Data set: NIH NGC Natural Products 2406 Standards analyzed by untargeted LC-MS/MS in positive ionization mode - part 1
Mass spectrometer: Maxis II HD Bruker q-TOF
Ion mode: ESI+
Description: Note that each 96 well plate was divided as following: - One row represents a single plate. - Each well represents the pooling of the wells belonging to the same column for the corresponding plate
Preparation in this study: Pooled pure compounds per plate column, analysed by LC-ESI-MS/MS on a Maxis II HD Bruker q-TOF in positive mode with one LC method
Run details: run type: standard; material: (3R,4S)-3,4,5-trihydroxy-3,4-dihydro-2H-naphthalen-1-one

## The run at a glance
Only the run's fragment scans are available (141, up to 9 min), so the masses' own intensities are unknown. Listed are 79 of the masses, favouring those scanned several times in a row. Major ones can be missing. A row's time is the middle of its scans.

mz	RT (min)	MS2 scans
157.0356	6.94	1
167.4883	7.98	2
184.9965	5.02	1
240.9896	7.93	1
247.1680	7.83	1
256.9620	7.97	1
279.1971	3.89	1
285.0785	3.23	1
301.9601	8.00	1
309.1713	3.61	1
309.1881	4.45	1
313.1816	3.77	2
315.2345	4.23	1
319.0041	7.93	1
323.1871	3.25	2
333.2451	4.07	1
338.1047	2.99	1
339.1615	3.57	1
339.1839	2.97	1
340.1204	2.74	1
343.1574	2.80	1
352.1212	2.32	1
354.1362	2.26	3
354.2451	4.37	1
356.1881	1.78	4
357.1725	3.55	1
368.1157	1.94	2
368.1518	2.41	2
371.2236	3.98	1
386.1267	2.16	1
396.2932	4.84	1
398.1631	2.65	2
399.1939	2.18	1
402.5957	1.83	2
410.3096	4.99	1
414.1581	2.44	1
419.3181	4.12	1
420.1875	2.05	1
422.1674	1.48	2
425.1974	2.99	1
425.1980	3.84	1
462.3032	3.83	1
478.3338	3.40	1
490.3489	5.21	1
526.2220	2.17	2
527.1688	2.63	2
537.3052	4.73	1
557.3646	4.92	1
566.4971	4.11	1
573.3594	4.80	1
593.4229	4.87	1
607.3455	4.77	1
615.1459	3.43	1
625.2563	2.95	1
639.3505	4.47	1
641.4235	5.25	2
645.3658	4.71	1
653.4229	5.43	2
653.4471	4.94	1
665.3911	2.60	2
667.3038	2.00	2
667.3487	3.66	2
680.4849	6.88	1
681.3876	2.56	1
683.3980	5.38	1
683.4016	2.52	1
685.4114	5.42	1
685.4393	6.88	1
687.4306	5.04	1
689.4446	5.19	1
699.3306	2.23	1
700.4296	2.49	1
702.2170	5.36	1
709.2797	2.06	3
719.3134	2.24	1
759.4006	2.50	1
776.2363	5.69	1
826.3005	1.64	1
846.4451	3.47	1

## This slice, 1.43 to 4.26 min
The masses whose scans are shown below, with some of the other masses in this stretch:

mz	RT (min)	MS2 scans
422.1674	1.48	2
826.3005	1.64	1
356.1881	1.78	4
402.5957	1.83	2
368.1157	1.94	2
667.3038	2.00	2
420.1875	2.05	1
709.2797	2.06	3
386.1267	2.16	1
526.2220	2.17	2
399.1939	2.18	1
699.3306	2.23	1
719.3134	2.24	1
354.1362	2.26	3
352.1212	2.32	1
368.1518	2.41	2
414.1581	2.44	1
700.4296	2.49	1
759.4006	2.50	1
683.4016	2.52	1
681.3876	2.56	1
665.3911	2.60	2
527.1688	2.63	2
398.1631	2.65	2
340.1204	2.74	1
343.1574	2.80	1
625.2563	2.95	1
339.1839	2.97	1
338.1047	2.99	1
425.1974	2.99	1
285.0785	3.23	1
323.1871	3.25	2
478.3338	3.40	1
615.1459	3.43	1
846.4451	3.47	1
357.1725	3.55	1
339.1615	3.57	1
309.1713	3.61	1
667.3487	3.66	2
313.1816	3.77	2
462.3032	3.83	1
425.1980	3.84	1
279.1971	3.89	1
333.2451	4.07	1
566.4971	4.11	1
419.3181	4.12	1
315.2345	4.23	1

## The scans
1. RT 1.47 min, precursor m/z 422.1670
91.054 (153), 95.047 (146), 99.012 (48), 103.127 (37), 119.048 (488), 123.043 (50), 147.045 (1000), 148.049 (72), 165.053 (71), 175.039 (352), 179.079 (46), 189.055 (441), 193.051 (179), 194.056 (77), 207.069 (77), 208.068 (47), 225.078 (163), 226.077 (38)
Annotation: C17H28NO11+; most likely C17H24O11 as [M+NH4]+. No structure assigned. Confidence 0.93.
Chance of each structure for C17H24O11 [M+NH4]+:
- Theviridoside, COC(=O)C1=COC(OC2OC(CO)C(O)C(O)C2O)C2C(CO)=CCC12O (0.19)
- Feretoside, COC(=O)C1=COC(OC2OC(CO)C(O)C(O)C2O)C2C(CO)=CC(O)C12 (0.17)
- gardenoside, COC(=O)C1=COC(OC2OC(CO)C(O)C(O)C2O)C2C1C=CC2(O)CO (0.08)
- none of these (0.56)
Fragment ions:
- 91.054 C7H7+
- 119.048 C8H7O+
- 123.043 C7H7O2+
- 147.045 C9H7O2+
- 165.053 C9H9O3+
- 175.039 C10H7O3+
- 189.055 C11H9O3+
- 193.051 C10H9O4+
- 225.078 C11H13O5+

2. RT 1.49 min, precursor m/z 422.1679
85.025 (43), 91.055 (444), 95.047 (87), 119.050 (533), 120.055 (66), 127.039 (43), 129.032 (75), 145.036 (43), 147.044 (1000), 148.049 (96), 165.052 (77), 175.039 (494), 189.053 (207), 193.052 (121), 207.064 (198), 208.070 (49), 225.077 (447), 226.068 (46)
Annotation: C17H28NO11+; most likely C17H24O11 as [M+NH4]+. No structure assigned. Confidence 0.94. Likely class: Prenol lipids.
Chance of each structure for C17H24O11 [M+NH4]+:
- Theviridoside, COC(=O)C1=COC(OC2OC(CO)C(O)C(O)C2O)C2C(CO)=CCC12O (0.20)
- Feretoside, COC(=O)C1=COC(OC2OC(CO)C(O)C(O)C2O)C2C(CO)=CC(O)C12 (0.17)
- gardenoside, COC(=O)C1=COC(OC2OC(CO)C(O)C(O)C2O)C2C1C=CC2(O)CO (0.08)
- none of these (0.55)
Fragment ions:
- 91.055 C7H7+
- 119.050 C8H7O+
- 127.039 C6H7O3+
- 129.032 C9H5O+
- 147.044 C9H7O2+
- 175.039 C10H7O3+
- 189.053 C11H9O3+
- 207.064 C11H11O4+
- 225.077 C11H13O5+

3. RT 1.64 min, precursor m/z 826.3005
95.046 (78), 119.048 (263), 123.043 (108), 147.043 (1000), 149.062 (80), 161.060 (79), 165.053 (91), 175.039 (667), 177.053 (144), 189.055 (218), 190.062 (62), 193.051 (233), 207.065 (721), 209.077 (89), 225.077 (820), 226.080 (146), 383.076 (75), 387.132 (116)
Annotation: Tentative composition C34H52NO22+. Confidence 0.83.
Fragment ions:
- 119.048 C8H7O+
- 123.043 C7H7O2+
- 147.043 C9H7O2+
- 161.060 C10H9O2+
- 165.053 C9H9O3+
- 175.039 C10H7O3+
- 177.053 C10H9O3+
- 189.055 C11H9O3+
- 193.051 C10H9O4+
- 207.065 C11H11O4+
- 225.077 C11H13O5+
- 383.076 C20H15O8+

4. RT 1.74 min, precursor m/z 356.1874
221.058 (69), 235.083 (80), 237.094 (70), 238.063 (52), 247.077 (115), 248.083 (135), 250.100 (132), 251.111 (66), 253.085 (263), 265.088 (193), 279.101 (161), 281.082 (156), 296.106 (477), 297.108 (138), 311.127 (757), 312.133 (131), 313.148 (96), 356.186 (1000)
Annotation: C21H26NO4+; most likely C21H26NO4 as [M]+. No structure assigned. Confidence 0.87.
Chance of each structure for C21H26NO4 [M]+:
- Xanthoplanine, COc1cc2c(cc1O)CC1c3c(cc(OC)c(OC)c3-2)CC[N+]1(C)C (0.08)
- Menisperine, COc1ccc2c(c1O)-c1c(OC)c(OC)cc3c1C(C2)[N+](C)(C)CC3 (0.06)
- N-Methylcorydine, COc1cc2c3c(c1O)-c1c(ccc(OC)c1OC)CC3[N+](C)(C)CC2 (0.03)
- none of these (0.83)
Fragment ions:
- 253.085 C16H13O3+
- 279.101 C18H15O3+
- 311.127 C19H19O4+ (C2H7N lost)
- 356.186 C21H26NO4+ precursor

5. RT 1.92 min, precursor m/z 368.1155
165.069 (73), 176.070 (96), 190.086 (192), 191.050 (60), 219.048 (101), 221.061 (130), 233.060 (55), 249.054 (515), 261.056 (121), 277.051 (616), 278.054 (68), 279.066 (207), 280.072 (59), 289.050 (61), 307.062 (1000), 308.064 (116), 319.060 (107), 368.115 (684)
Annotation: Tentatively Bicuculline, CN1CCc2cc3c(cc2C1C1OC(=O)c2c1ccc1c2OCO1)OCO3 or a related isomer (C20H17NO6, [M+H]+). Confidence 0.53.
Fragment ions:
- 165.069 C13H9+
- 176.070 C10H10NO2+
- 190.086 C11H12NO2+
- 221.061 C15H9O2+
- 233.060 C16H9O2+
- 249.054 C16H9O3+
- 261.056 C17H9O3+
- 277.051 C17H9O4+ (C3H9NO2 lost)
- 279.066 C17H11O4+ (C3H7NO2 lost)
- 307.062 C18H11O5+ (C2H7NO lost)
- 319.060 C19H11O5+
- 368.115 C20H18NO6+ precursor

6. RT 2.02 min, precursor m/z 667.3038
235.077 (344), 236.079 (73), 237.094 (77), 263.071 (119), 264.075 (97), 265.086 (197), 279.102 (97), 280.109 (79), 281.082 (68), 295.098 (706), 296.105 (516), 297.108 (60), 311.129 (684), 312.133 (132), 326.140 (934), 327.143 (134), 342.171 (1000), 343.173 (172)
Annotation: Tentative composition C39H43N2O8+. Confidence 0.72.
Fragment ions:
- 235.077 C16H11O2+
- 237.094 C16H13O2+
- 263.071 C17H11O3+
- 265.086 C17H13O3+
- 279.102 C18H15O3+
- 281.082 C17H13O4+
- 295.098 C18H15O4+
- 311.129 C19H19O4+
- 326.140 C19H20NO4+
- 342.171 C20H24NO4+

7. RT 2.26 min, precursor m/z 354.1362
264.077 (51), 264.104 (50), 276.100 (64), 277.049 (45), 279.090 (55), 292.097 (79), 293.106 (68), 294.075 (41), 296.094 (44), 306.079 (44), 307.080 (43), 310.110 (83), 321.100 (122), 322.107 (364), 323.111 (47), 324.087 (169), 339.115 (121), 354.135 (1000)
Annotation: Tentative composition C20H20NO5+. Confidence 0.87.
Fragment ions:
- 264.104 C17H14NO2+ (C3H6O3 lost)
- 276.100 C18H14NO2+ (C2H6O3 lost)
- 277.049 C17H9O4+
- 292.097 C18H14NO3+ (C2H6O2 lost)
- 294.075 C17H12NO4+ (C3H8O lost)
- 296.094 C17H14NO4+ (C3H6O lost)
- 306.079 C18H12NO4+
- 310.110 C18H16NO4+ (C2H4O lost)
- 322.107 C19H16NO4+ (CH4O lost)
- 324.087 C18H14NO5+ (C2H6 lost)
- 354.135 C20H20NO5+ precursor

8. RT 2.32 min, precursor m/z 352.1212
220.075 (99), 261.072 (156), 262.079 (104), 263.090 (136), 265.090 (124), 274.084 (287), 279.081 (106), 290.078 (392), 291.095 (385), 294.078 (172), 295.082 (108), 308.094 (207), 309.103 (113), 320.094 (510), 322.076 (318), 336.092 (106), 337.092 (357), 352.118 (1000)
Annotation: C20H18NO5+; most likely C20H17NO5 as [M+H]+. No structure assigned. Confidence 0.73.
Chance of each structure for C20H17NO5 [M+H]+:
- COc1ccc2c([O-])c3[n+](cc2c1OC)CCc1cc2c(cc1-3)OCO2 (0.10)
- Vitedoamine b, COc1cc(-c2c3c(cc4cc(OC)c(O)cc24)CN=C3O)ccc1O (0.03)
- none of these (0.87)
Fragment ions:
- 220.075 C15H10NO+
- 263.090 C14H15O5+ (C6H3N lost)
- 274.084 C18H12NO2+ (C2H6O3 lost)
- 290.078 C18H12NO3+ (C2H6O2 lost)
- 294.078 C17H12NO4+ (C3H6O lost)
- 308.094 C18H14NO4+ (C2H4O lost)
- 320.094 C19H14NO4+ (CH4O lost)
- 352.118 C20H18NO5+ precursor

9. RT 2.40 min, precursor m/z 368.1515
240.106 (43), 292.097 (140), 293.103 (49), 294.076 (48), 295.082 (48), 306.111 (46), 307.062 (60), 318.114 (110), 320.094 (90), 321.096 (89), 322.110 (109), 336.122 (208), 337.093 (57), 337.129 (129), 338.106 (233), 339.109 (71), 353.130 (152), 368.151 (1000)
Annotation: Tentative composition C21H22NO5+. Confidence 0.55.
Fragment ions:
- 292.097 C18H14NO3+ (C3H8O2 lost)
- 294.076 C17H12NO4+ (C4H10O lost)
- 306.111 C19H16NO3+ (C2H6O2 lost)
- 318.114 C20H16NO3+
- 320.094 C19H14NO4+
- 322.110 C19H16NO4+ (C2H6O lost)
- 336.122 C20H18NO4+ (CH4O lost)
- 338.106 C19H16NO5+ (C2H6 lost)
- 368.151 C21H22NO5+ precursor

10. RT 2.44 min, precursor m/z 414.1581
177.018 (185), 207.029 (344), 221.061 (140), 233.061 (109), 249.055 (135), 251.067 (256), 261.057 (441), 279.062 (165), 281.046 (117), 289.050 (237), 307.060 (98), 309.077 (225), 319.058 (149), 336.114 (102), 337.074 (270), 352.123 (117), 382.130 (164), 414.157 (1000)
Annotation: Tentative composition C22H24NO7+. This scan alone may not settle the call. Confidence 0.75.
Fragment ions:
- 177.018 C9H5O4+
- 207.029 C10H7O5+
- 221.061 C15H9O2+
- 233.061 C16H9O2+
- 249.055 C16H9O3+
- 279.062 C17H11O4+
- 281.046 C16H9O5+
- 309.077 C18H13O5+
- 319.058 C19H11O5+
- 337.074 C19H13O6+
- 382.130 C21H20NO6+ (CH4O lost)
- 414.157 C22H24NO7+ precursor

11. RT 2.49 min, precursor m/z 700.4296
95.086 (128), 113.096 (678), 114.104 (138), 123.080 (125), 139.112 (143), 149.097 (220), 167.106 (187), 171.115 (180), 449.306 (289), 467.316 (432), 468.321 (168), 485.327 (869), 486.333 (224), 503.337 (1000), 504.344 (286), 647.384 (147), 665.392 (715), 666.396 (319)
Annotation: Ion formula C36H62NO12+; adduct and structure open. Confidence 0.99. Likely class: Steroids and steroid derivatives.
Fragment ions:
- 95.086 C7H11+
- 113.096 C7H13O+
- 123.080 C8H11O+
- 139.112 C9H15O+
- 149.097 C10H13O+
- 167.106 C10H15O2+
- 449.306 C23H45O8+
- 485.327 C23H49O10+
- 503.337 C30H47O6+
- 504.344 C33H46NO3+
- 647.384 C36H55O10+ (2 H2O + NH3 lost)
- 665.392 C36H57O11+ (H2O + NH3 lost)

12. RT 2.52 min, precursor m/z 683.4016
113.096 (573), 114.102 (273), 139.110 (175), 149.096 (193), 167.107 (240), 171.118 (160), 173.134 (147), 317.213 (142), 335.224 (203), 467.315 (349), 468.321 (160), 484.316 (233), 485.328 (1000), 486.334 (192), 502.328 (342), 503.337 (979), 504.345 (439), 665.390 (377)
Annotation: [M+H]+ of C36H58O12; probably CC(C)(O)CCC(=O)C(C)(O)C1C(O)CC2(C)C3CC=C4C(CC(O)C(OC5OC(CO)C(O)C(O)C5O)C4(C)C)C3(C)C(=O)CC12C or a near isomer. Confidence 0.89.
Fragment ions:
- 113.096 C7H13O+
- 139.110 C9H15O+
- 149.096 C10H13O+
- 167.107 C10H15O2+
- 171.118 C13H15+
- 173.134 C13H17+
- 317.213 C20H29O3+
- 335.224 C20H31O4+
- 503.337 C30H47O6+
- 665.390 C36H57O11+ (H2O lost)

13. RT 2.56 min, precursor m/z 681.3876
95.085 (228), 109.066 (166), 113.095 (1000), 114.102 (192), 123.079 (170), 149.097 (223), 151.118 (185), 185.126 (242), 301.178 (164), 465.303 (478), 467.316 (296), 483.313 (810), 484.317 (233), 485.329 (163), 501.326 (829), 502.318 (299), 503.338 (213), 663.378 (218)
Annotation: Tentative composition C36H57O12+. Confidence 0.83. Likely class: Steroids and steroid derivatives.
Fragment ions:
- 95.085 C7H11+
- 109.066 C7H9O+
- 113.095 C7H13O+
- 123.079 C8H11O+
- 149.097 C10H13O+
- 301.178 C19H25O3+
- 465.303 C23H45O9+
- 503.338 C30H47O6+
- 663.378 C36H55O11+ (H2O lost)

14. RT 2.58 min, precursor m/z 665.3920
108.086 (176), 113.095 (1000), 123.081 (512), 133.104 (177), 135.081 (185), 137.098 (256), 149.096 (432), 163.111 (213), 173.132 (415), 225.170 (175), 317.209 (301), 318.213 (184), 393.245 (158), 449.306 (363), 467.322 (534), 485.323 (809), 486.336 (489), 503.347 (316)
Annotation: Appears at about the same time as scan 12, and together they fit one molecule, C36H58O12, as [M+H]+ there and [M+H-H2O]+ here. That would make the ion C36H57O11+.
Fragment ions:
- 113.095 C7H13O+
- 123.081 C8H11O+
- 135.081 C9H11O+
- 137.098 C9H13O+
- 149.096 C10H13O+
- 163.111 C11H15O+
- 173.132 C13H17+
- 317.209 C20H29O3+
- 393.245 C19H37O8+
- 449.306 C23H45O8+
- 467.322 C23H47O9+
- 485.323 C30H45O5+
- 503.347 C34H47O3+

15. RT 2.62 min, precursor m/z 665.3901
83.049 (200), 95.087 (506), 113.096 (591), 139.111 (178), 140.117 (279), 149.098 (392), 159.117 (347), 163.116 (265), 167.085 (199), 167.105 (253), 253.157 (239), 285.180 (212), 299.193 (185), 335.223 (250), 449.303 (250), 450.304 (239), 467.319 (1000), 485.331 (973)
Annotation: Comes out with scan 12, and the two masses fit one molecule, C36H58O12, as [M+H]+ there and [M+H-H2O]+ here. That would make the ion C36H57O11+.
Chance of each structure:
- CC(C)(O)CCC(=O)C(C)(O)C1C(O)CC2(C)C3CC=C4C(CC(O)C(OC5OC(CO)C(O)C(O)C5O)C4(C)C)C3(C)C(=O)CC12C as [M+H-H2O]+ (0.10)
- C=C(C)CCC(=O)C(C)(O)C1C(O)CC2(C)C3CC=C4C(CC(O)C(OC5OC(CO)C(O)C(O)C5O)C4(C)C)C3(C)C(=O)CC12C as [M+H]+ (0.05)
- none of these (0.85)
Fragment ions:
- 83.049 C5H7O+
- 95.087 C7H11+
- 113.096 C7H13O+
- 139.111 C9H15O+
- 159.117 C12H15+
- 167.085 C13H11+
- 167.105 C10H15O2+
- 253.157 C18H21O+
- 335.223 C20H31O4+

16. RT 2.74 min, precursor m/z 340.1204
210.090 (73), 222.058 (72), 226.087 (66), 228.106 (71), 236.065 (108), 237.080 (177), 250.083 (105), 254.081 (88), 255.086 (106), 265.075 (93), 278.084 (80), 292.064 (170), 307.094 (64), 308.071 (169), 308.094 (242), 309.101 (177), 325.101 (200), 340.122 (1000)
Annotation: Tentative composition C19H18NO5+. This scan alone may not settle the call. Confidence 0.72.
Fragment ions:
- 210.090 C14H12NO+
- 222.058 C14H8NO2+
- 226.087 C14H12NO2+
- 254.081 C15H12NO3+ (C4H6O2 lost)
- 278.084 C17H12NO3+ (C2H6O2 lost)
- 292.064 C17H10NO4+
- 308.094 C18H14NO4+ (CH4O lost)
- 340.122 C19H18NO5+ precursor

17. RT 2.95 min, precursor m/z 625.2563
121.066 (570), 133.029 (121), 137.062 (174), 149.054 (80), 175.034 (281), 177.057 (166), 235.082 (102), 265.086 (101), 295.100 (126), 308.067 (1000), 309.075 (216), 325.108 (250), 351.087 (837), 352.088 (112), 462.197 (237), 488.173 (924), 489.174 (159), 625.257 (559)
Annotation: C36H37N2O8+; most likely C36H36N2O8 as [M+H]+. No structure assigned. Confidence 0.95.
Chance of each structure for C36H36N2O8 [M+H]+:
- COc1cc(C=C(Oc2ccc(C=CC(=O)NCCc3ccc(O)cc3)cc2OC)C(=O)NCCc2ccc(O)cc2)ccc1O (0.07)
- COc1ccc(C=C(Oc2ccc(C=CC(=O)NCCc3ccc(O)cc3)cc2OC)C(=O)NCCc2ccc(O)cc2)cc1O (0.03)
- none of these (0.90)
Fragment ions:
- 121.066 C8H9O+
- 133.029 C8H5O2+
- 137.062 C8H9O2+
- 175.034 C5H7N2O5+
- 235.082 C9H15O7+
- 265.086 C17H13O3+
- 325.108 C19H17O5+
- 351.087 C20H15O6+
- 488.173 C28H26NO7+
- 625.257 C36H37N2O8+ precursor

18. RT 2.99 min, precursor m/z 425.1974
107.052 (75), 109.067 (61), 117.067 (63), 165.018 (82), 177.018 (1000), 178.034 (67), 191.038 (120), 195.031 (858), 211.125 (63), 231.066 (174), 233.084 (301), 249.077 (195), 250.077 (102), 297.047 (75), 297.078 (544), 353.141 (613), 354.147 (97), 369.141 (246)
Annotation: C25H29O6+; most likely C25H28O6 as [M+H]+. No structure assigned. Confidence 0.82.
Chance of each structure for C25H28O6 [M+H]+:
- CC(C)=CCc1c(O)c(CC=C(C)CO)c(O)c2c1OC(c1ccc(O)cc1)CC2=O (in silico) (0.06)
- CC(C)=CCc1c(O)c2c(c3c1OC(C(C)(C)O)C3)OC(c1ccc(O)cc1)CC2=O (0.05)
- Lupiniol A1, C=C(C)C(O)Cc1c(O)c(CC=C(C)C)c2c(c1O)C(=O)CC(c1ccc(O)cc1)O2 (0.05)
- Monotesone B, CC(C)=CCc1c(O)c(CC=C(C)C)c2c(c1O)C(=O)CC(c1cc(O)cc(O)c1)O2 (0.03)
- none of these (0.81)
Fragment ions:
- 165.018 C8H5O4+
- 177.018 C9H5O4+
- 195.031 C9H7O5+
- 231.066 C13H11O4+
- 249.077 C13H13O5+
- 297.078 C17H13O5+
- 353.141 C21H21O5+ (C4H8O lost)

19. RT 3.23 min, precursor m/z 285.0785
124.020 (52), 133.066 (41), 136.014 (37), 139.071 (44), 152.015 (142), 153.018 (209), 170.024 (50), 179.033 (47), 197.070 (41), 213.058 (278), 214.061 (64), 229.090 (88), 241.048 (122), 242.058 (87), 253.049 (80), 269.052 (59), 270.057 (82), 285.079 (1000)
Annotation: Ion formula C16H13O5+; adduct and structure open.

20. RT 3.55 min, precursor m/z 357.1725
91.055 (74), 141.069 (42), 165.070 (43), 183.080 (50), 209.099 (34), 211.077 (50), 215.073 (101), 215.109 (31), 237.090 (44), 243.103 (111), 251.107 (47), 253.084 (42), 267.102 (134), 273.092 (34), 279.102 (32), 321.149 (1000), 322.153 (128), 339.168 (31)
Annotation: C21H25O5+; most likely C21H24O5 as [M+H]+. No structure assigned. Confidence 0.75.
Fragment ions:
- 91.055 C7H7+
- 141.069 C11H9+
- 165.070 C13H9+
- 183.080 C13H11O+
- 211.077 C14H11O2+
- 215.073 C13H11O3+
- 237.090 C16H13O2+
- 243.103 C15H15O3+
- 251.107 C17H15O2+
- 253.084 C16H13O3+
- 267.102 C17H15O3+ (C4H10O2 lost)
- 321.149 C21H21O3+ (2 H2O lost)

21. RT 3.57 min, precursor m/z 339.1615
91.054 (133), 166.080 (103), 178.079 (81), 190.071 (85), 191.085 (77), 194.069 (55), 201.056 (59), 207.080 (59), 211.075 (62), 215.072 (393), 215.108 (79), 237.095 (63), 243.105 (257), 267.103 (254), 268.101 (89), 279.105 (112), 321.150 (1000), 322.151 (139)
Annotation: Comes out with scan 20, and together they fit one molecule, C21H24O5, as [M+H]+ there and [M+H-H2O]+ here. That would make the ion C21H23O4+.
Chance of each structure for C21H22O4 [M+H]+:
- 3-hydroxy-5-methoxy-6-prenylstilbene-2-carboxylic acid, COc1cc(O)c(C(=O)O)c(C=Cc2ccccc2)c1CC=C(C)C (0.07)
- C=C(C)C1Cc2c(OC)cc(CCc3ccccc3)c(C(=O)O)c2O1 (in silico) (0.07)
- COc1cc(CCc2ccccc2)c(C(=O)O)c2c1CC=C(C)CO2 (in silico) (0.03)
- none of these (0.83)
Fragment ions:
- 91.054 C7H7+
- 191.085 C15H11+
- 201.056 C12H9O3+
- 207.080 C15H11O+
- 211.075 C14H11O2+
- 215.072 C13H11O3+
- 215.108 C14H15O2+
- 267.103 C17H15O3+ (C4H8O lost)
- 279.105 C18H15O3+ (C3H8O lost)
- 321.150 C21H21O3+ (H2O lost)

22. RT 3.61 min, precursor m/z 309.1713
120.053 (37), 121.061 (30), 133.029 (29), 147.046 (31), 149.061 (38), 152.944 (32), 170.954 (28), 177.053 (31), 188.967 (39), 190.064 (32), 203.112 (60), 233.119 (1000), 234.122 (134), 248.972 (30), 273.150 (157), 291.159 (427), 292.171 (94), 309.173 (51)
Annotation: Tentative composition C17H25O5+. Confidence 0.55.
Fragment ions:
- 233.119 C14H17O3+ (C3H8O2 lost)
- 273.150 C17H21O3+ (2 H2O lost)
- 291.159 C17H23O4+ (H2O lost)
- 309.173 C17H25O5+ precursor

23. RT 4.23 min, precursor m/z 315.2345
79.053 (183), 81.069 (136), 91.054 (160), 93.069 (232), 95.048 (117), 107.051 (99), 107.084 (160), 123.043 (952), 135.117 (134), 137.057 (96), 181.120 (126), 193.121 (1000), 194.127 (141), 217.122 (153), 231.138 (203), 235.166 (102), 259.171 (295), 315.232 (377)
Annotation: C21H31O2+; most likely C21H30O2 as [M+H]+. No structure assigned. Confidence 0.94.
Chance of each structure for C21H30O2 [M+H]+:
- Cannabidiol, C=C(C)C1CCC(C)=CC1c1c(O)cc(CCCCC)cc1O (0.17)
- delta9-Tetrahydrocannabinol, CCCCCc1cc(O)c2c(c1)OC(C)(C)C1CCC(C)=CC21 (0.15)
- Abnormal cannabidiol, C=C(C)C1CCC(C)=CC1c1c(O)cc(O)cc1CCCCC (0.08)
- Isotetrahydrocannabinol, C=C(C)C1CCC2(C)CC1c1c(O)cc(CCCCC)cc1O2 (0.06)
- CC=CC1CCC(C)=CC1c1c(O)cc(CCCCC)cc1O (0.04)
- none of these (0.50)
Fragment ions:
- 79.053 C6H7+
- 81.069 C6H9+
- 91.054 C7H7+
- 93.069 C7H9+
- 95.048 C6H7O+
- 107.084 C8H11+
- 123.043 C7H7O2+
- 135.117 C10H15+
- 193.121 C12H17O2+
- 217.122 C14H17O2+ (C7H14 lost)
- 231.138 C15H19O2+ (C6H12 lost)
- 259.171 C17H23O2+ (C4H8 lost)
- 315.232 C21H31O2+ precursor

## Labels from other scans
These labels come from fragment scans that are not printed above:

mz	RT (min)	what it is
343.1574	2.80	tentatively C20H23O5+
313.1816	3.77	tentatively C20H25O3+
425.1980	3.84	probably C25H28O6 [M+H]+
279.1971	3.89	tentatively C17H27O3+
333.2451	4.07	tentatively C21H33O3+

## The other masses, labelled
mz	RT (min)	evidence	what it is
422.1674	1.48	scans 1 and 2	probably C17H24O11 [M+NH4]+
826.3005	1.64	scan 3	tentatively C34H52NO22+
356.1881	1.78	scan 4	probably C21H26NO4 [M]+
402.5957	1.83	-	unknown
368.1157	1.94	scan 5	tentatively Bicuculline or an isomer, C20H17NO6 [M+H]+
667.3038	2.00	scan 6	tentatively C39H43N2O8+
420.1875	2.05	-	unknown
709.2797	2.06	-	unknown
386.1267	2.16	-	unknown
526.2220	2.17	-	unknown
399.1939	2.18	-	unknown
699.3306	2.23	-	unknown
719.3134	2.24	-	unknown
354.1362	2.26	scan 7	tentatively C20H20NO5+
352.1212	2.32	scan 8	probably C20H17NO5 [M+H]+
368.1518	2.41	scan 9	tentatively C21H22NO5+
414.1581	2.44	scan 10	tentatively C22H24NO7+
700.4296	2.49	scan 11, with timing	probably [M+NH4]+ of the molecule that gives 683.4016 (C36H58O12)
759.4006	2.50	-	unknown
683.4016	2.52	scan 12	likely CC(C)(O)CCC(=O)C(C)(O)C1C(O)CC2(C)C3CC=C4C(CC(O)C(OC5OC(CO)C(O)C(O)C5O)C4(C)C)C3(C)C(=O)CC12C or an isomer, C36H58O12 [M+H]+
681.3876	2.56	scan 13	tentatively C36H57O12+
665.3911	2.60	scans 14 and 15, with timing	probably [M+H-H2O]+ of the molecule that gives 683.4016 (C36H58O12)
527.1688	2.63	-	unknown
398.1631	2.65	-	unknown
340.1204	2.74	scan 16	tentatively C19H18NO5+
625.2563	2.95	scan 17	probably C36H36N2O8 [M+H]+
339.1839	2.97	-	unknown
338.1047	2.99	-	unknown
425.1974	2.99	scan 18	probably C25H28O6 [M+H]+
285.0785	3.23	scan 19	probably C16H13O5+
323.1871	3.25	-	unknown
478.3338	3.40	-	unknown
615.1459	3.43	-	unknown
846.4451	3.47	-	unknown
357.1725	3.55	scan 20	probably C21H24O5 [M+H]+
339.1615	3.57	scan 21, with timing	probably [M+H-H2O]+ of the molecule that gives 357.1725 (C21H24O5)
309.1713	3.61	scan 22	tentatively C17H25O5+
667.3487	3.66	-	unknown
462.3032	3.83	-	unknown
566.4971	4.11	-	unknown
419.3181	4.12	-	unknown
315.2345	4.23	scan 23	probably C21H30O2 [M+H]+

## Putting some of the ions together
- At 2.52 min, 3 masses probably come from one molecule, likely CC(C)(O)CCC(=O)C(C)(O)C1C(O)CC2(C)C3CC=C4C(CC(O)C(OC5OC(CO)C(O)C(O)C5O)C4(C)C)C3(C)C(=O)CC12C or an isomer (C36H58O12): 683.4016 [M+H]+, 700.4296 [M+NH4]+ and 665.3911 [M+H-H2O]+.
- At 3.55 min, 2 masses probably come from one molecule, C21H24O5: 357.1725 [M+H]+ and 339.1615 [M+H-H2O]+.